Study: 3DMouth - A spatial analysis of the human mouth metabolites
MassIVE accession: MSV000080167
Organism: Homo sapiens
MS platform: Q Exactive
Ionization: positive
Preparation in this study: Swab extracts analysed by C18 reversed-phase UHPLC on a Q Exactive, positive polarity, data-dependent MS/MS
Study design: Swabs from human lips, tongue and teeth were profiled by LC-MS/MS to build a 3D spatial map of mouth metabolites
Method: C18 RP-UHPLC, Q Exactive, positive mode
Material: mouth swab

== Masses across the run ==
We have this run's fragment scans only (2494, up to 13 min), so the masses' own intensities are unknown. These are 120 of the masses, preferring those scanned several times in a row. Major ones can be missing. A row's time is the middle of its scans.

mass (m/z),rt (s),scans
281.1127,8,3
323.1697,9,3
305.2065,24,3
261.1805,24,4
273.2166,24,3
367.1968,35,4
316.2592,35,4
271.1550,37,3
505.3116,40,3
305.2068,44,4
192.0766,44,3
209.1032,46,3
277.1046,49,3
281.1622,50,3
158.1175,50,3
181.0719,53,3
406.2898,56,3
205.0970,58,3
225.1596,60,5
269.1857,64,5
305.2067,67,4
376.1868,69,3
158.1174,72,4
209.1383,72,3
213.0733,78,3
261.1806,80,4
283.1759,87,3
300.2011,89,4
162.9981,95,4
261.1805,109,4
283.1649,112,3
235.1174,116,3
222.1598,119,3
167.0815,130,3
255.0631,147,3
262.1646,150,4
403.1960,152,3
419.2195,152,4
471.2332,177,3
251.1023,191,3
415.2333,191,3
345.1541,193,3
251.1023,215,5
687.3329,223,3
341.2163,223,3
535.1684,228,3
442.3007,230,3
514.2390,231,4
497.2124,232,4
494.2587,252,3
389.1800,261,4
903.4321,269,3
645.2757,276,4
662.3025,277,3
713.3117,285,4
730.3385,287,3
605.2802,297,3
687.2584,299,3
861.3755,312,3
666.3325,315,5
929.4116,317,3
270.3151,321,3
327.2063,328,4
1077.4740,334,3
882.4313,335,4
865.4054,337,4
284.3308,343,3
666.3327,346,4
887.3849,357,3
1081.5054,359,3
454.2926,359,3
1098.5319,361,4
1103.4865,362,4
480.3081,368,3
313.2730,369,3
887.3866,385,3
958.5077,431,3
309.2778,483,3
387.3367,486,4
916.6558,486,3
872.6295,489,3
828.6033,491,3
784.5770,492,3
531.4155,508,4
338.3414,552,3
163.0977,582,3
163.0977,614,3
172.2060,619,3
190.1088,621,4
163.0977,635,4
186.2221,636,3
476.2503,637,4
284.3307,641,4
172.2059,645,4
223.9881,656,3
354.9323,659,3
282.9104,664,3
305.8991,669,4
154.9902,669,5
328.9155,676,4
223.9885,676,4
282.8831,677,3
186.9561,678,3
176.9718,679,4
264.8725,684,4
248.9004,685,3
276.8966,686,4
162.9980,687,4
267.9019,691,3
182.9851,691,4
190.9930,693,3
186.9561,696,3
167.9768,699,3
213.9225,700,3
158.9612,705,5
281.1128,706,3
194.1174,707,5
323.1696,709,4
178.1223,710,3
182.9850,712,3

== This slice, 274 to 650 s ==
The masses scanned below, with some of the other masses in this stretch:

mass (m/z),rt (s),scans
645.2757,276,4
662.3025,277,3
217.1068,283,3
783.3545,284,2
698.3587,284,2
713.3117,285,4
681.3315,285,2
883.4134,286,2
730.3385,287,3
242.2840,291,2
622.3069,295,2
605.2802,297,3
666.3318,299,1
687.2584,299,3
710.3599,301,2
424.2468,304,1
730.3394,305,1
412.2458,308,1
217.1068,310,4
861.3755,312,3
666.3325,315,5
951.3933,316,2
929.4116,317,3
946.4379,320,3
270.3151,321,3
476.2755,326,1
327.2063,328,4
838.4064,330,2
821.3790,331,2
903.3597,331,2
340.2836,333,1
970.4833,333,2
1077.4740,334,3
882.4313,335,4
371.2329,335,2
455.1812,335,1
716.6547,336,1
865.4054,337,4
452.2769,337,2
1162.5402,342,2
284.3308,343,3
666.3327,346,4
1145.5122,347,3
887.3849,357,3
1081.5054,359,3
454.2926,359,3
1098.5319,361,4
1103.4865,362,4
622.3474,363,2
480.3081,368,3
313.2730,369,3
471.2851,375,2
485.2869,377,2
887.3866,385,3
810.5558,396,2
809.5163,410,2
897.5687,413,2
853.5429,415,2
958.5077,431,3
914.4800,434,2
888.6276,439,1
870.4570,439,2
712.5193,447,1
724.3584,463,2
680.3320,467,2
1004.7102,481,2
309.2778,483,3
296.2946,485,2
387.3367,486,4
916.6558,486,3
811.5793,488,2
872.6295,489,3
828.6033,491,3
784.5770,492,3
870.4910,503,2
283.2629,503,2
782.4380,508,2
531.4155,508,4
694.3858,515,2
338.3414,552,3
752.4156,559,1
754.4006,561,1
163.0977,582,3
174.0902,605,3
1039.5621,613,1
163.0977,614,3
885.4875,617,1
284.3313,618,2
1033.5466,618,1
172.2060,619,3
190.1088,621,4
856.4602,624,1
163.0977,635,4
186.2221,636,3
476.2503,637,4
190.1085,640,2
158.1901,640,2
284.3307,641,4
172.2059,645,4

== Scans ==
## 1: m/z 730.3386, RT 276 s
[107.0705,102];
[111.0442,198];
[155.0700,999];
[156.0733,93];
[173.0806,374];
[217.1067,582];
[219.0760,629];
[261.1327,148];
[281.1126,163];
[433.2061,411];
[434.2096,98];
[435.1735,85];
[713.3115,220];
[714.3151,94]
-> Formula only (level 4): ion C38H45FN7O7+; adduct uncertain.
Peak assignments: 713.3115: C38H42FN6O7+ (loss of NH3); 219.0760: C11H11N2O3+; 111.0442: C6H7O2+; 107.0705: C4H11O3+

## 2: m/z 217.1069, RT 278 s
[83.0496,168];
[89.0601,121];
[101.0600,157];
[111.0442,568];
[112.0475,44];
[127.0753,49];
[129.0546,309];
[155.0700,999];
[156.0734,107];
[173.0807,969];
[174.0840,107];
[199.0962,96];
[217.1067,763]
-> The ion is C10H17O5+. May be an in-source fragment. Confidence 0.99.
Peak assignments: 217.1067: precursor; 199.0962: C10H15O4+ (loss of H2O); 173.0807: C8H13O4+ (loss of C2H4O); 129.0546: C6H9O3+ (loss of C4H8O2); 127.0753: C7H11O2+ (loss of C3H6O3); 111.0442: C6H7O2+; 101.0600: C5H9O2+; 89.0601: C4H9O2+; 83.0496: C5H7O+

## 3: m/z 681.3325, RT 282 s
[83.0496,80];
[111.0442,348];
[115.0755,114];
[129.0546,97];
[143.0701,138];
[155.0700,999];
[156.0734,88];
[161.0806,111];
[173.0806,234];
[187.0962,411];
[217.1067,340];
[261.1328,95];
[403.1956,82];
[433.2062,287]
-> C31H53O16+; most likely C31H52O16 as [M+H]+. No structure assigned. Confidence 0.92. Likely class: Carboxylic acids and derivatives.
Peak assignments: 433.2062: C20H33O10+; 403.1956: C19H31O9+; 261.1328: C12H21O6+; 217.1067: C10H17O5+; 187.0962: C9H15O4+; 173.0806: C8H13O4+; 161.0806: C7H13O4+; 143.0701: C7H11O3+; 129.0546: C6H9O3+; 115.0755: C6H11O2+; 111.0442: C6H7O2+; 83.0496: C5H7O+

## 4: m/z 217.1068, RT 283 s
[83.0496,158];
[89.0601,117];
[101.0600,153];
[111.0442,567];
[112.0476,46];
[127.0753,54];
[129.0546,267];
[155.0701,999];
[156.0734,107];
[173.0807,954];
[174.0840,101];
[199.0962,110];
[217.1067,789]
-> The ion is C10H17O5+. Confidence 0.99.
Peak assignments: 217.1067: precursor; 199.0962: C10H15O4+ (loss of H2O); 173.0807: C8H13O4+ (loss of C2H4O); 129.0546: C6H9O3+ (loss of C4H8O2); 127.0753: C7H11O2+ (loss of C3H6O3); 111.0442: C6H7O2+; 101.0600: C5H9O2+; 89.0601: C4H9O2+; 83.0496: C5H7O+

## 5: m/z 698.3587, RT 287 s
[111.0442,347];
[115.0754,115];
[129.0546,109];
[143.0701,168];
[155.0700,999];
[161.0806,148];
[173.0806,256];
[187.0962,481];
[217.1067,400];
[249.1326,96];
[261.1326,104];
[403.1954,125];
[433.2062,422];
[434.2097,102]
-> Comes out with scan 3, and the two masses fit one molecule, C31H52O16, as [M+H]+ there and [M+NH4]+ here. That would make the ion C31H56NO16+.
Peak assignments: 433.2062: C20H33O10+; 403.1954: C19H31O9+; 261.1326: C12H21O6+; 249.1326: C11H21O6+; 217.1067: C10H17O5+; 187.0962: C9H15O4+; 173.0806: C8H13O4+; 161.0806: C7H13O4+; 143.0701: C7H11O3+; 129.0546: C6H9O3+; 115.0754: C6H11O2+; 111.0442: C6H7O2+

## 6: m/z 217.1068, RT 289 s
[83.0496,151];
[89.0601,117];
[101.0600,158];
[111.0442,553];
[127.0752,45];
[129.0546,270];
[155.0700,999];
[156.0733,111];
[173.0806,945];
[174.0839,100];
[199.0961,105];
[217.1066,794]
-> The ion is C10H17O5+. Confidence 0.99.
Peak assignments: 217.1066: precursor; 199.0961: C10H15O4+ (loss of H2O); 173.0806: C8H13O4+ (loss of C2H4O); 129.0546: C6H9O3+ (loss of C4H8O2); 127.0752: C7H11O2+ (loss of C3H6O3); 111.0442: C6H7O2+; 101.0600: C5H9O2+; 89.0601: C4H9O2+; 83.0496: C5H7O+

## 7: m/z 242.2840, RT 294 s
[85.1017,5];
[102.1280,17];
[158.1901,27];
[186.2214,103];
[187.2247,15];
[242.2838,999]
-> The ion is C16H36N+. Confidence 1.00. Likely class: Organonitrogen compounds.
Peak assignments: 242.2838: precursor; 186.2214: C12H28N+ (loss of C4H8); 158.1901: C10H24N+ (loss of C6H12); 102.1280: C6H16N+; 85.1017: C6H13+

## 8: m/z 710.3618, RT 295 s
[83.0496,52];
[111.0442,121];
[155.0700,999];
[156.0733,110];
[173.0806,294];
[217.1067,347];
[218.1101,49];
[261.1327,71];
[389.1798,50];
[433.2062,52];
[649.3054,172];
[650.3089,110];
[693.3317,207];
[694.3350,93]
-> C32H56NO16+; most likely C32H52O16 as [M+NH4]+. No structure assigned. Confidence 0.96.
Peak assignments: 693.3317: C32H53O16+ (loss of NH3); 649.3054: C30H49O15+ (loss of C2H7NO); 433.2062: C20H33O10+; 389.1798: C18H29O9+; 261.1327: C12H21O6+; 217.1067: C10H17O5+; 173.0806: C8H13O4+; 111.0442: C6H7O2+; 83.0496: C5H7O+

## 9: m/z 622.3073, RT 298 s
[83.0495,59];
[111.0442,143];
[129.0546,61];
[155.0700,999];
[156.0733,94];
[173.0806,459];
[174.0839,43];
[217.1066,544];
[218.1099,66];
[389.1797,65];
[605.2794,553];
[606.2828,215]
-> C28H48NO14+; most likely C28H44O14 as [M+NH4]+. No structure assigned. Confidence 0.98. Likely class: Carboxylic acids and derivatives.
Peak assignments: 605.2794: C28H45O14+ (loss of NH3); 389.1797: C18H29O9+; 217.1066: C10H17O5+; 173.0806: C8H13O4+; 129.0546: C6H9O3+; 111.0442: C6H7O2+; 83.0495: C5H7O+

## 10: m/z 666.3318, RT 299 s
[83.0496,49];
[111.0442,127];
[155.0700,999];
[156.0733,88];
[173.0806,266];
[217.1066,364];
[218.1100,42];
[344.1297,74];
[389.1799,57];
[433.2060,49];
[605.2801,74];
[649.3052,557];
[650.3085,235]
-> C30H52NO15+; most likely C30H48O15 as [M+NH4]+. No structure assigned. Confidence 0.96. Likely class: Carboxylic acids and derivatives.
Ranked candidates for C30H48O15 [M+NH4]+: 0.21 O=C1CCCCC(=O)OCCOCCOC(=O)CCCCC(=O)OCCOCCOC(=O)CCCCC(=O)OCCOCCO1 (in silico); 0.79 other
Peak assignments: 649.3052: C30H49O15+ (loss of NH3); 605.2801: C28H45O14+ (loss of C2H7NO); 433.2060: C20H33O10+; 389.1799: C18H29O9+; 344.1297: C22H18NO3+; 217.1066: C10H17O5+; 173.0806: C8H13O4+; 111.0442: C6H7O2+; 83.0496: C5H7O+

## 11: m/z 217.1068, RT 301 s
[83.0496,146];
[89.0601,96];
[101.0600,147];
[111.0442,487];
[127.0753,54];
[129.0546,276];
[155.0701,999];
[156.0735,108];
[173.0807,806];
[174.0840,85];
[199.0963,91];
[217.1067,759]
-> The ion is C10H17O5+. May be an in-source fragment. Confidence 0.99.
Peak assignments: 217.1067: precursor; 199.0963: C10H15O4+ (loss of H2O); 173.0807: C8H13O4+ (loss of C2H4O); 129.0546: C6H9O3+ (loss of C4H8O2); 127.0753: C7H11O2+ (loss of C3H6O3); 111.0442: C6H7O2+; 101.0600: C5H9O2+; 89.0601: C4H9O2+; 83.0496: C5H7O+

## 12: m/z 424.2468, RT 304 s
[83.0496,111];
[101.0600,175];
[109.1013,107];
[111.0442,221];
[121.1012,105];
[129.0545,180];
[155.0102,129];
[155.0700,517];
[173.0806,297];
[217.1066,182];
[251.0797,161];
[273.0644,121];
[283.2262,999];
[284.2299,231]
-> Lipid: LPE 14:1 (C19H38NO7P, [M+H]+).
Peak assignments: 283.2262: C17H31O3+; 173.0806: C8H13O4+; 155.0102: C3H8O5P+; 129.0545: C6H9O3+; 121.1012: C9H13+; 111.0442: C6H7O2+; 109.1013: C8H13+; 101.0600: C5H9O2+; 83.0496: C5H7O+

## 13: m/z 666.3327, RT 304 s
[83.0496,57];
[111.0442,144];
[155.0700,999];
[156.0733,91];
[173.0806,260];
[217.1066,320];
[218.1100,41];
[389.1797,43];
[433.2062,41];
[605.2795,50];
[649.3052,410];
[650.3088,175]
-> C30H52NO15+; most likely C30H48O15 as [M+NH4]+. No structure assigned. Confidence 0.96. Likely class: Carboxylic acids and derivatives.
Ranked candidates for C30H48O15 [M+NH4]+: 0.21 O=C1CCCCC(=O)OCCOCCOC(=O)CCCCC(=O)OCCOCCOC(=O)CCCCC(=O)OCCOCCO1 (in silico); 0.79 other
Peak assignments: 649.3052: C30H49O15+ (loss of NH3); 605.2795: C28H45O14+ (loss of C2H7NO); 433.2062: C20H33O10+; 389.1797: C18H29O9+; 217.1066: C10H17O5+; 173.0806: C8H13O4+; 111.0442: C6H7O2+; 83.0496: C5H7O+

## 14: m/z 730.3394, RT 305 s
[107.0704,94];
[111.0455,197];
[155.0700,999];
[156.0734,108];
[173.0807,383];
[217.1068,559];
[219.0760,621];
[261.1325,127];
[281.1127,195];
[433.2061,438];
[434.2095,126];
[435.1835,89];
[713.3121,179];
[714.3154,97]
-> C38H45FN7O7+ fits the precursor's mass; [M+H]+ of C38H44FN7O7. Structure not assigned.
Peak assignments: 713.3121: C38H42FN6O7+ (loss of NH3); 219.0760: C11H11N2O3+; 173.0807: C8H13O4+; 111.0455: C3H8FO3+; 107.0704: C4H11O3+

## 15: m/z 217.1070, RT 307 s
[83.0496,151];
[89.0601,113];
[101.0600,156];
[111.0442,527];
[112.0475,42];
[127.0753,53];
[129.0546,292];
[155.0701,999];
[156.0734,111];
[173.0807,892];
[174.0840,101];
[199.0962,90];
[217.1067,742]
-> The ion is C10H17O5+. May be an in-source fragment. Confidence 0.99.
Peak assignments: 217.1067: precursor; 199.0962: C10H15O4+ (loss of H2O); 173.0807: C8H13O4+ (loss of C2H4O); 129.0546: C6H9O3+ (loss of C4H8O2); 127.0753: C7H11O2+ (loss of C3H6O3); 111.0442: C6H7O2+; 101.0600: C5H9O2+; 89.0601: C4H9O2+; 83.0496: C5H7O+

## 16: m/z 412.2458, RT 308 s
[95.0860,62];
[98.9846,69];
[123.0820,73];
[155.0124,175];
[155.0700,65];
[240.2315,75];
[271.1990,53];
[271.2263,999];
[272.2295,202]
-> LPE 13:0, C18H38NO7P, [M+H]+; lysophosphatidylethanolamine by its class-specific fragments.
Peak assignments: 271.2263: C16H31O3+; 240.2315: C15H30NO+; 98.9846: H4O4P+; 95.0860: C7H11+

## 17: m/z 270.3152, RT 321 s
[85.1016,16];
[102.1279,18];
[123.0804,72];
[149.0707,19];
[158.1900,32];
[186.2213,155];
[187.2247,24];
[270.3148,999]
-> The ion is C18H40N+. Confidence 0.96. Likely class: Organonitrogen compounds.
Peak assignments: 270.3148: precursor; 186.2213: C12H28N+ (loss of C6H12); 158.1900: C10H24N+; 102.1279: C6H16N+; 85.1016: C6H13+

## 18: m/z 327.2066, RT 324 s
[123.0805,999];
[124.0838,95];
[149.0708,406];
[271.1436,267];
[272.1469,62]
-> C20H27N2O2+; most likely C20H26N2O2 as [M+H]+. No structure assigned. Confidence 0.97. Likely class: Benzene and substituted derivatives.
Peak assignments: 271.1436: C16H19N2O2+ (loss of C4H8); 149.0708: C8H9N2O+; 123.0805: C8H11O+

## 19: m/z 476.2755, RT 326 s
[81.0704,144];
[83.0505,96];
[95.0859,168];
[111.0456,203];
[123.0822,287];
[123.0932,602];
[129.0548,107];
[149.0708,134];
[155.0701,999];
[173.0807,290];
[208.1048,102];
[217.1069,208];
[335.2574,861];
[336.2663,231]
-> Level 3: LPE 18:3 | C23H42NO7P | [M+H]+.
Peak assignments: 336.2663: C17H39NO3P+; 335.2574: C21H35O3+; 173.0807: C8H13O4+; 129.0548: C6H9O3+; 95.0859: C7H11+; 81.0704: C6H9+

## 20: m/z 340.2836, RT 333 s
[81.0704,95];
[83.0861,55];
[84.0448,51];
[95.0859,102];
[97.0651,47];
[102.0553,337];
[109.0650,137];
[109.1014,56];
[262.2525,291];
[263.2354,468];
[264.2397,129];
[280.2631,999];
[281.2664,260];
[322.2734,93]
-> The ion is C20H38NO3+. Confidence 1.00.
Ranked candidates for C20H37NO3 [M+H]+: 0.19 N-[(E,2S)-1-hydroxy-3-oxooctadec-4-en-2-yl]acetamide, CCCCCCCCCCCCCC=CC(=O)C(CO)NC(C)=O; 0.81 other
Peak assignments: 322.2734: C20H36NO2+ (loss of H2O); 280.2631: C18H34NO+ (loss of C2H4O2); 262.2525: C18H32N+ (loss of C2H6O3); 109.1014: C8H13+; 109.0650: C7H9O+; 102.0553: C4H8NO2+; 97.0651: C6H9O+; 95.0859: C7H11+; 84.0448: C4H6NO+; 83.0861: C6H11+; 81.0704: C6H9+

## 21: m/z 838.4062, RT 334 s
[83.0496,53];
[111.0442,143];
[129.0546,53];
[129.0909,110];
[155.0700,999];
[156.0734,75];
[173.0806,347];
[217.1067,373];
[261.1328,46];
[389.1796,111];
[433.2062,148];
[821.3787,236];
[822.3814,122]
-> C38H64NO19+; most likely C38H60O19 as [M+NH4]+. No structure assigned. Confidence 0.89.
Peak assignments: 822.3814: C37H60NO19+ (loss of CH4); 821.3787: C38H61O19+ (loss of NH3); 433.2062: C20H33O10+; 389.1796: C18H29O9+; 261.1328: C12H21O6+; 217.1067: C10H17O5+; 173.0806: C8H13O4+; 129.0909: C7H13O2+; 129.0546: C6H9O3+; 111.0442: C6H7O2+; 83.0496: C5H7O+

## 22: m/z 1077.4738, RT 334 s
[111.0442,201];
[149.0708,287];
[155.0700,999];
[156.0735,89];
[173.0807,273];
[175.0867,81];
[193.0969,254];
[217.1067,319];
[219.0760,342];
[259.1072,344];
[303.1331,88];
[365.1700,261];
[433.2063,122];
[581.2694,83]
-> Formula: undetermined. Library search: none.

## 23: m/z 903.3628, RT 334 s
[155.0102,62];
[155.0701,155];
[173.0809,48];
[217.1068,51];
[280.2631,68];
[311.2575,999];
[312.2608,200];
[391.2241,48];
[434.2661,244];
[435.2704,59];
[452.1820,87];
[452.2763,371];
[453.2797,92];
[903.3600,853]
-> C40H64KO20+; most likely C40H64O20 as [M+K]+. No structure assigned. This ion alone may not settle the call. Confidence 0.84.
Peak assignments: 903.3600: precursor; 452.2763: C25H40O7+•; 434.2661: C25H38O6+•; 391.2241: C21H36KO4+; 311.2575: C19H35O3+; 217.1068: C10H17O5+; 173.0809: C8H13O4+; 155.0102: C5H8KO3+

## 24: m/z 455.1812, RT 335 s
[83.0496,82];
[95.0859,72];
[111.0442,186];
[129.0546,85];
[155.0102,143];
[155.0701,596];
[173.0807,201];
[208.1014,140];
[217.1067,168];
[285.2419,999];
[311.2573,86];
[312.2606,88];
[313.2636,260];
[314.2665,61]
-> Fragments with one fitting formula: 95.0859 C7H11+, 83.0496 C5H7O+. Formula: undetermined. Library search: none.

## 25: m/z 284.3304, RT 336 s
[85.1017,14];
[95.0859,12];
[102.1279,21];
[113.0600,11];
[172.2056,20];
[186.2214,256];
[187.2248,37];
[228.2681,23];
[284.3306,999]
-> Ion formula probably C19H42N+. Confidence 0.77.
Peak assignments: 284.3306: precursor; 228.2681: C15H34N+ (loss of C4H8); 186.2214: C12H28N+ (loss of C7H14); 172.2056: C11H26N+; 102.1279: C6H16N+; 85.1017: C6H13+

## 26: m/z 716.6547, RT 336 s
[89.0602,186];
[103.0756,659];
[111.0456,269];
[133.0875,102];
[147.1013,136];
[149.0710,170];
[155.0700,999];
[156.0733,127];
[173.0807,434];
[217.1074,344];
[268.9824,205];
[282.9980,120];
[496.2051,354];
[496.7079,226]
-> Ion formula probably C46H86NO4+. The call may need more than this one scan. Confidence 0.56.
Ranked candidates for C46H82O4 [M+NH4]+: 0.20 CCCCCCCCCCCCCCCC(=O)OC(CO)COC1CCC2(C)C(=CCC3C2CCC2(C)C(C(C)CCCC(C)C)CCC32)C1; 0.80 other
Peak assignments: 173.0807: C8H13O4+; 147.1013: C7H15O3+; 103.0756: C5H11O2+

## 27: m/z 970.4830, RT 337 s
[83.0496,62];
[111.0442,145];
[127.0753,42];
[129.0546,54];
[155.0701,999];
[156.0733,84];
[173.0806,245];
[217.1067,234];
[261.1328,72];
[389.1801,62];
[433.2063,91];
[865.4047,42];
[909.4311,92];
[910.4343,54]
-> Ion formula probably C44H76NO22+. Confidence 0.70.
Peak assignments: 910.4343: C41H68NO21+ (loss of C3H8O); 909.4311: C42H69O21+ (loss of C2H7NO); 865.4047: C40H65O20+; 433.2063: C20H33O10+; 389.1801: C18H29O9+; 261.1328: C12H21O6+; 217.1067: C10H17O5+; 173.0806: C8H13O4+; 129.0546: C6H9O3+; 127.0753: C7H11O2+; 111.0442: C6H7O2+; 83.0496: C5H7O+

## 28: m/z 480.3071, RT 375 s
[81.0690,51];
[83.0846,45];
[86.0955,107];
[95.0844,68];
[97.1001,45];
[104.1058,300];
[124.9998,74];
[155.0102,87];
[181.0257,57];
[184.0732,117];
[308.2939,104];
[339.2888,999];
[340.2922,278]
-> The ion is C23H47NO7P+. Confidence 1.00. Likely class: Glycerophospholipids.
Peak assignments: 339.2888: C21H39O3+; 308.2939: C20H38NO+; 184.0732: C5H15NO4P+; 181.0257: C5H10O5P+; 155.0102: C3H8O5P+; 124.9998: C2H6O4P+

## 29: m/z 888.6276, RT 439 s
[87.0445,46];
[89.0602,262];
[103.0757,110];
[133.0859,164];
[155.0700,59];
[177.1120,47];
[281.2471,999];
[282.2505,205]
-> Ion C48H91NO11P+; neutral C48H87O11P, RDBE 6; structure open.
Peak assignments: 281.2471: C18H33O2+; 103.0757: C5H11O2+; 87.0445: C4H7O2+

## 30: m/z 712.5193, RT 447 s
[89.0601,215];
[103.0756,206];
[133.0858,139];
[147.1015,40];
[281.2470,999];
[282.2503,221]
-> C36H74NO12+; most likely C36H70O12 as [M+NH4]+. No structure assigned. Confidence 0.94.
Ranked candidates for C36H70O12 [M+NH4]+: 0.07 CCCCCCC(O)CC=CCCCCCCCC(=O)OCCOCCOCCOCCOCCOCCOCCOCCOCCO (in silico); 0.03 CCCCCCC=CCCCCCCCC(=O)OCCOCCOCCOCCOCCOCCOCCOCCOCCOCCO (in silico); 0.90 other
Peak assignments: 281.2470: C18H33O2+; 147.1015: C7H15O3+; 133.0858: C6H13O3+; 103.0756: C5H11O2+; 89.0601: C4H9O2+

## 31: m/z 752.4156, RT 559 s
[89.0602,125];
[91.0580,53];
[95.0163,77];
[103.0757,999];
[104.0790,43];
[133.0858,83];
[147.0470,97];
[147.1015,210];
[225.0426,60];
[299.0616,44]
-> Fragments with one fitting formula: 103.0757 C5H11O2+, 89.0602 C4H9O2+. Formula: undetermined. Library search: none.

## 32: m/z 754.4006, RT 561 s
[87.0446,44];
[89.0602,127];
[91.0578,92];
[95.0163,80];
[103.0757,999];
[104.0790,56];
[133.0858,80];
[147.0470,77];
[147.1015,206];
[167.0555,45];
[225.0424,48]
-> Fragments with one fitting formula: 103.0757 C5H11O2+, 89.0602 C4H9O2+. Candidate ion formulas, none certain: C35H64NO14S+ 0.08. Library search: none.

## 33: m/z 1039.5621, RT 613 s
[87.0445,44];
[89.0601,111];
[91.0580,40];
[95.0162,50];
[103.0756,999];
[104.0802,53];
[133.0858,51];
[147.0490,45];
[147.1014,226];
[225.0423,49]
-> Fragments with one fitting formula: 103.0756 C5H11O2+, 89.0601 C4H9O2+. Formula: undetermined. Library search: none.

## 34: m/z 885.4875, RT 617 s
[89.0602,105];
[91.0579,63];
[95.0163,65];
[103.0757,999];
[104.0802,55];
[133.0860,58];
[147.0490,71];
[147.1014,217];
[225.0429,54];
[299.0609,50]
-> Fragments with one fitting formula: 103.0757 C5H11O2+, 89.0602 C4H9O2+. Formula: undetermined. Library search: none.

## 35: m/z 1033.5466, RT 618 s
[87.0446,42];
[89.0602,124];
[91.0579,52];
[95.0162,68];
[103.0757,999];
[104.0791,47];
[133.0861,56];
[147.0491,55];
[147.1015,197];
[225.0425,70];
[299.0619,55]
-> Fragments with one fitting formula: 103.0757 C5H11O2+, 89.0602 C4H9O2+. Formula: undetermined. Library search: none.

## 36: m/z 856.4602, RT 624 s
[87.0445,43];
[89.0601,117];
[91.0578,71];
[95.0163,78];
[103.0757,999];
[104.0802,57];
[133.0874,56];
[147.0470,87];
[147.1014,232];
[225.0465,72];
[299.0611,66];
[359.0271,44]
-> Fragments with one fitting formula: 103.0757 C5H11O2+, 89.0601 C4H9O2+. Formula: undetermined. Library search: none.

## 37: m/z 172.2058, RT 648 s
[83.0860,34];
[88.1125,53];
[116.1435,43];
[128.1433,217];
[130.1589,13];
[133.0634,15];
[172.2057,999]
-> C11H26N+; most likely C11H25N as [M+H]+. No structure assigned. Confidence 0.83.
Peak assignments: 172.2057: precursor; 130.1589: C8H20N+ (loss of C3H6); 128.1433: C8H18N+ (loss of C3H8); 116.1435: C7H18N+ (loss of C4H8); 88.1125: C5H14N+ (loss of C6H12); 83.0860: C6H11+

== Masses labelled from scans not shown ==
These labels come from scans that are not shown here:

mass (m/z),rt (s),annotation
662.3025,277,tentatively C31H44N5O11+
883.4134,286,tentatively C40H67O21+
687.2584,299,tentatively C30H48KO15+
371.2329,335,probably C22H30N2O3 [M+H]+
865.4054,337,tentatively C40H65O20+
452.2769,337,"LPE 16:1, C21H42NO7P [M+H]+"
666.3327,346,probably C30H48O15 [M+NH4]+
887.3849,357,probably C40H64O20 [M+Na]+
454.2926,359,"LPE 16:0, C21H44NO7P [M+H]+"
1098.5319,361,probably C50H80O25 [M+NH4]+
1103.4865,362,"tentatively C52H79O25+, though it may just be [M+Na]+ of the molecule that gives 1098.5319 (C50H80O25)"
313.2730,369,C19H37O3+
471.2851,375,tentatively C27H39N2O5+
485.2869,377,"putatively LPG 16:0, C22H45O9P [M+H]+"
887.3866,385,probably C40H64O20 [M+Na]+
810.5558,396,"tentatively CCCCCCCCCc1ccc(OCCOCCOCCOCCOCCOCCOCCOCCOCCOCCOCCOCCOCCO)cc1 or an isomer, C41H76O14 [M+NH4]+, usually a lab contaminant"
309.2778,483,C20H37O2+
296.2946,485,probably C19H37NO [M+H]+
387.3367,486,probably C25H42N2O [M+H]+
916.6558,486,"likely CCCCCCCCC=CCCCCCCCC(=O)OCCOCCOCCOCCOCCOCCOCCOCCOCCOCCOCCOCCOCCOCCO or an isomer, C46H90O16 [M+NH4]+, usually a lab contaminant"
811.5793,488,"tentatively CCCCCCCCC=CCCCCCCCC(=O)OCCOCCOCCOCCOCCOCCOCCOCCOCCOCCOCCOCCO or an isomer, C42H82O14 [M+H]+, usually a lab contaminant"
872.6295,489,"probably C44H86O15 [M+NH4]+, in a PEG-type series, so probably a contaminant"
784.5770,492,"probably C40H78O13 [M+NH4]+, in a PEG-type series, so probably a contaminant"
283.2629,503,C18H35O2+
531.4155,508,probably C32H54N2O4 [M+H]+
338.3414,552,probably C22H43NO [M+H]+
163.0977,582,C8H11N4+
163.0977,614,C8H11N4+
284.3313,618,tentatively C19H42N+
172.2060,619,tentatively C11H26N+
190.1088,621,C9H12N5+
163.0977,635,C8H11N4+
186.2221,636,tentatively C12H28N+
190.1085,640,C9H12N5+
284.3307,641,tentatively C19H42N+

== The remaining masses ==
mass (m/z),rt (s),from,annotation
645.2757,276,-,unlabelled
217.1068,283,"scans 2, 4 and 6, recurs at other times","C10H17O5+ (perhaps background, or a peak's tail)"
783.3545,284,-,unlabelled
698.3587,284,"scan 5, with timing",probably [M+NH4]+ of the molecule that gives 681.3315 (C31H52O16)
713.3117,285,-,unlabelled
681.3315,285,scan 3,probably C31H52O16 [M+H]+
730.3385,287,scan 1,C38H45FN7O7+
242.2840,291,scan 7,C16H36N+
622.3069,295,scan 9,probably C28H44O14 [M+NH4]+
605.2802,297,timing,probably [M+H]+ of the molecule that gives 622.3069 (C28H44O14)
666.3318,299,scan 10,probably C30H48O15 [M+NH4]+
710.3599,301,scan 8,probably C32H52O16 [M+NH4]+
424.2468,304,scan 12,"LPE 14:1, C19H38NO7P [M+H]+"
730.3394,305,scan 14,probably C38H44FN7O7 [M+H]+
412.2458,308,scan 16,"LPE 13:0, C18H38NO7P [M+H]+"
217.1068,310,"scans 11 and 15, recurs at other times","C10H17O5+ (perhaps background, or a peak's tail)"
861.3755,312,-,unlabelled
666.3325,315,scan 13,probably C30H48O15 [M+NH4]+
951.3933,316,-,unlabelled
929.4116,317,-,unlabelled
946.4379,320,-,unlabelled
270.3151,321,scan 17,C18H40N+
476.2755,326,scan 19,"LPE 18:3, C23H42NO7P [M+H]+"
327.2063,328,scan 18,probably C20H26N2O2 [M+H]+
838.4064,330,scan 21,probably C38H60O19 [M+NH4]+
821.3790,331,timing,probably [M+H]+ of the molecule that gives 838.4064 (C38H60O19)
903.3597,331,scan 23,probably C40H64O20 [M+K]+
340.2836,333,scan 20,C20H38NO3+
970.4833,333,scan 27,tentatively C44H76NO22+
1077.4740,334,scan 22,unlabelled
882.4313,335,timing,probably [M+NH4]+ of the molecule that gives 903.3597 (C40H64O20)
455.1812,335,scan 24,unlabelled
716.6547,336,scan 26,tentatively C46H86NO4+
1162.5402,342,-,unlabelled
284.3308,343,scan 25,tentatively C19H42N+
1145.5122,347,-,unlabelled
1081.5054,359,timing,probably [M+H]+ of the molecule that gives 1098.5319 (C50H80O25)
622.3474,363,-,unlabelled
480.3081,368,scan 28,C23H47NO7P+
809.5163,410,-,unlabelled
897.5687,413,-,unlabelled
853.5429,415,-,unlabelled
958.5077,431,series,"likely a PEG-type polymer or detergent, in a series 44.026 Da apart in neutral mass"
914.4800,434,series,"likely a PEG-type polymer or detergent, in a series 44.026 Da apart in neutral mass"
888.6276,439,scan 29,C48H91NO11P+
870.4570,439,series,"likely a PEG-type polymer or detergent, in a series 44.026 Da apart in neutral mass"
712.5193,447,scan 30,probably C36H70O12 [M+NH4]+
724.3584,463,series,"likely a PEG-type polymer or detergent, in a series 44.026 Da apart in neutral mass"
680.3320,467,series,"likely a PEG-type polymer or detergent, in a series 44.026 Da apart in neutral mass"
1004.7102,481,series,"likely a PEG-type polymer or detergent, in a series 44.026 Da apart in neutral mass"
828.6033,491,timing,"probably [M+NH4]+ of the molecule that gives 811.5793 (C42H82O14), usually a lab contaminant"
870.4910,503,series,"likely a PEG-type polymer or detergent, in a series 44.026 Da apart in neutral mass"
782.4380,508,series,"likely a PEG-type polymer or detergent, in a series 44.026 Da apart in neutral mass"
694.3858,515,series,"likely a PEG-type polymer or detergent, in a series 44.026 Da apart in neutral mass"
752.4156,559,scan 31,unlabelled
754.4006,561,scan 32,unlabelled
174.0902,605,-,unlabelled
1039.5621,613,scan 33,unlabelled
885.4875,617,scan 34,unlabelled
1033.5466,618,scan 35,unlabelled
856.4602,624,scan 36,unlabelled
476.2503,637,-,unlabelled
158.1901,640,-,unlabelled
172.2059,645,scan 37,probably C11H25N [M+H]+

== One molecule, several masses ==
- At 285 s, 2 masses probably come from one molecule, C31H52O16: 681.3315 [M+H]+ and 698.3587 [M+NH4]+.
- At 295 s, 2 masses probably come from one molecule, C28H44O14: 622.3069 [M+NH4]+ and 605.2802 [M+H]+.
- At 330 s, 2 masses probably come from one molecule, C38H60O19: 838.4064 [M+NH4]+ and 821.3790 [M+H]+.
- At 331 s, 2 masses probably come from one molecule, C40H64O20: 903.3597 [M+K]+ and 882.4313 [M+NH4]+.
- At 361 s, 2 masses probably come from one molecule, C50H80O25: 1098.5319 [M+NH4]+ and 1081.5054 [M+H]+.
- At 488 s, 2 masses probably come from one molecule, tentatively CCCCCCCCC=CCCCCCCCC(=O)OCCOCCOCCOCCOCCOCCOCCOCCOCCOCCOCCOCCO or an isomer (C42H82O14), usually a lab contaminant: 811.5793 [M+H]+ and 828.6033 [M+NH4]+.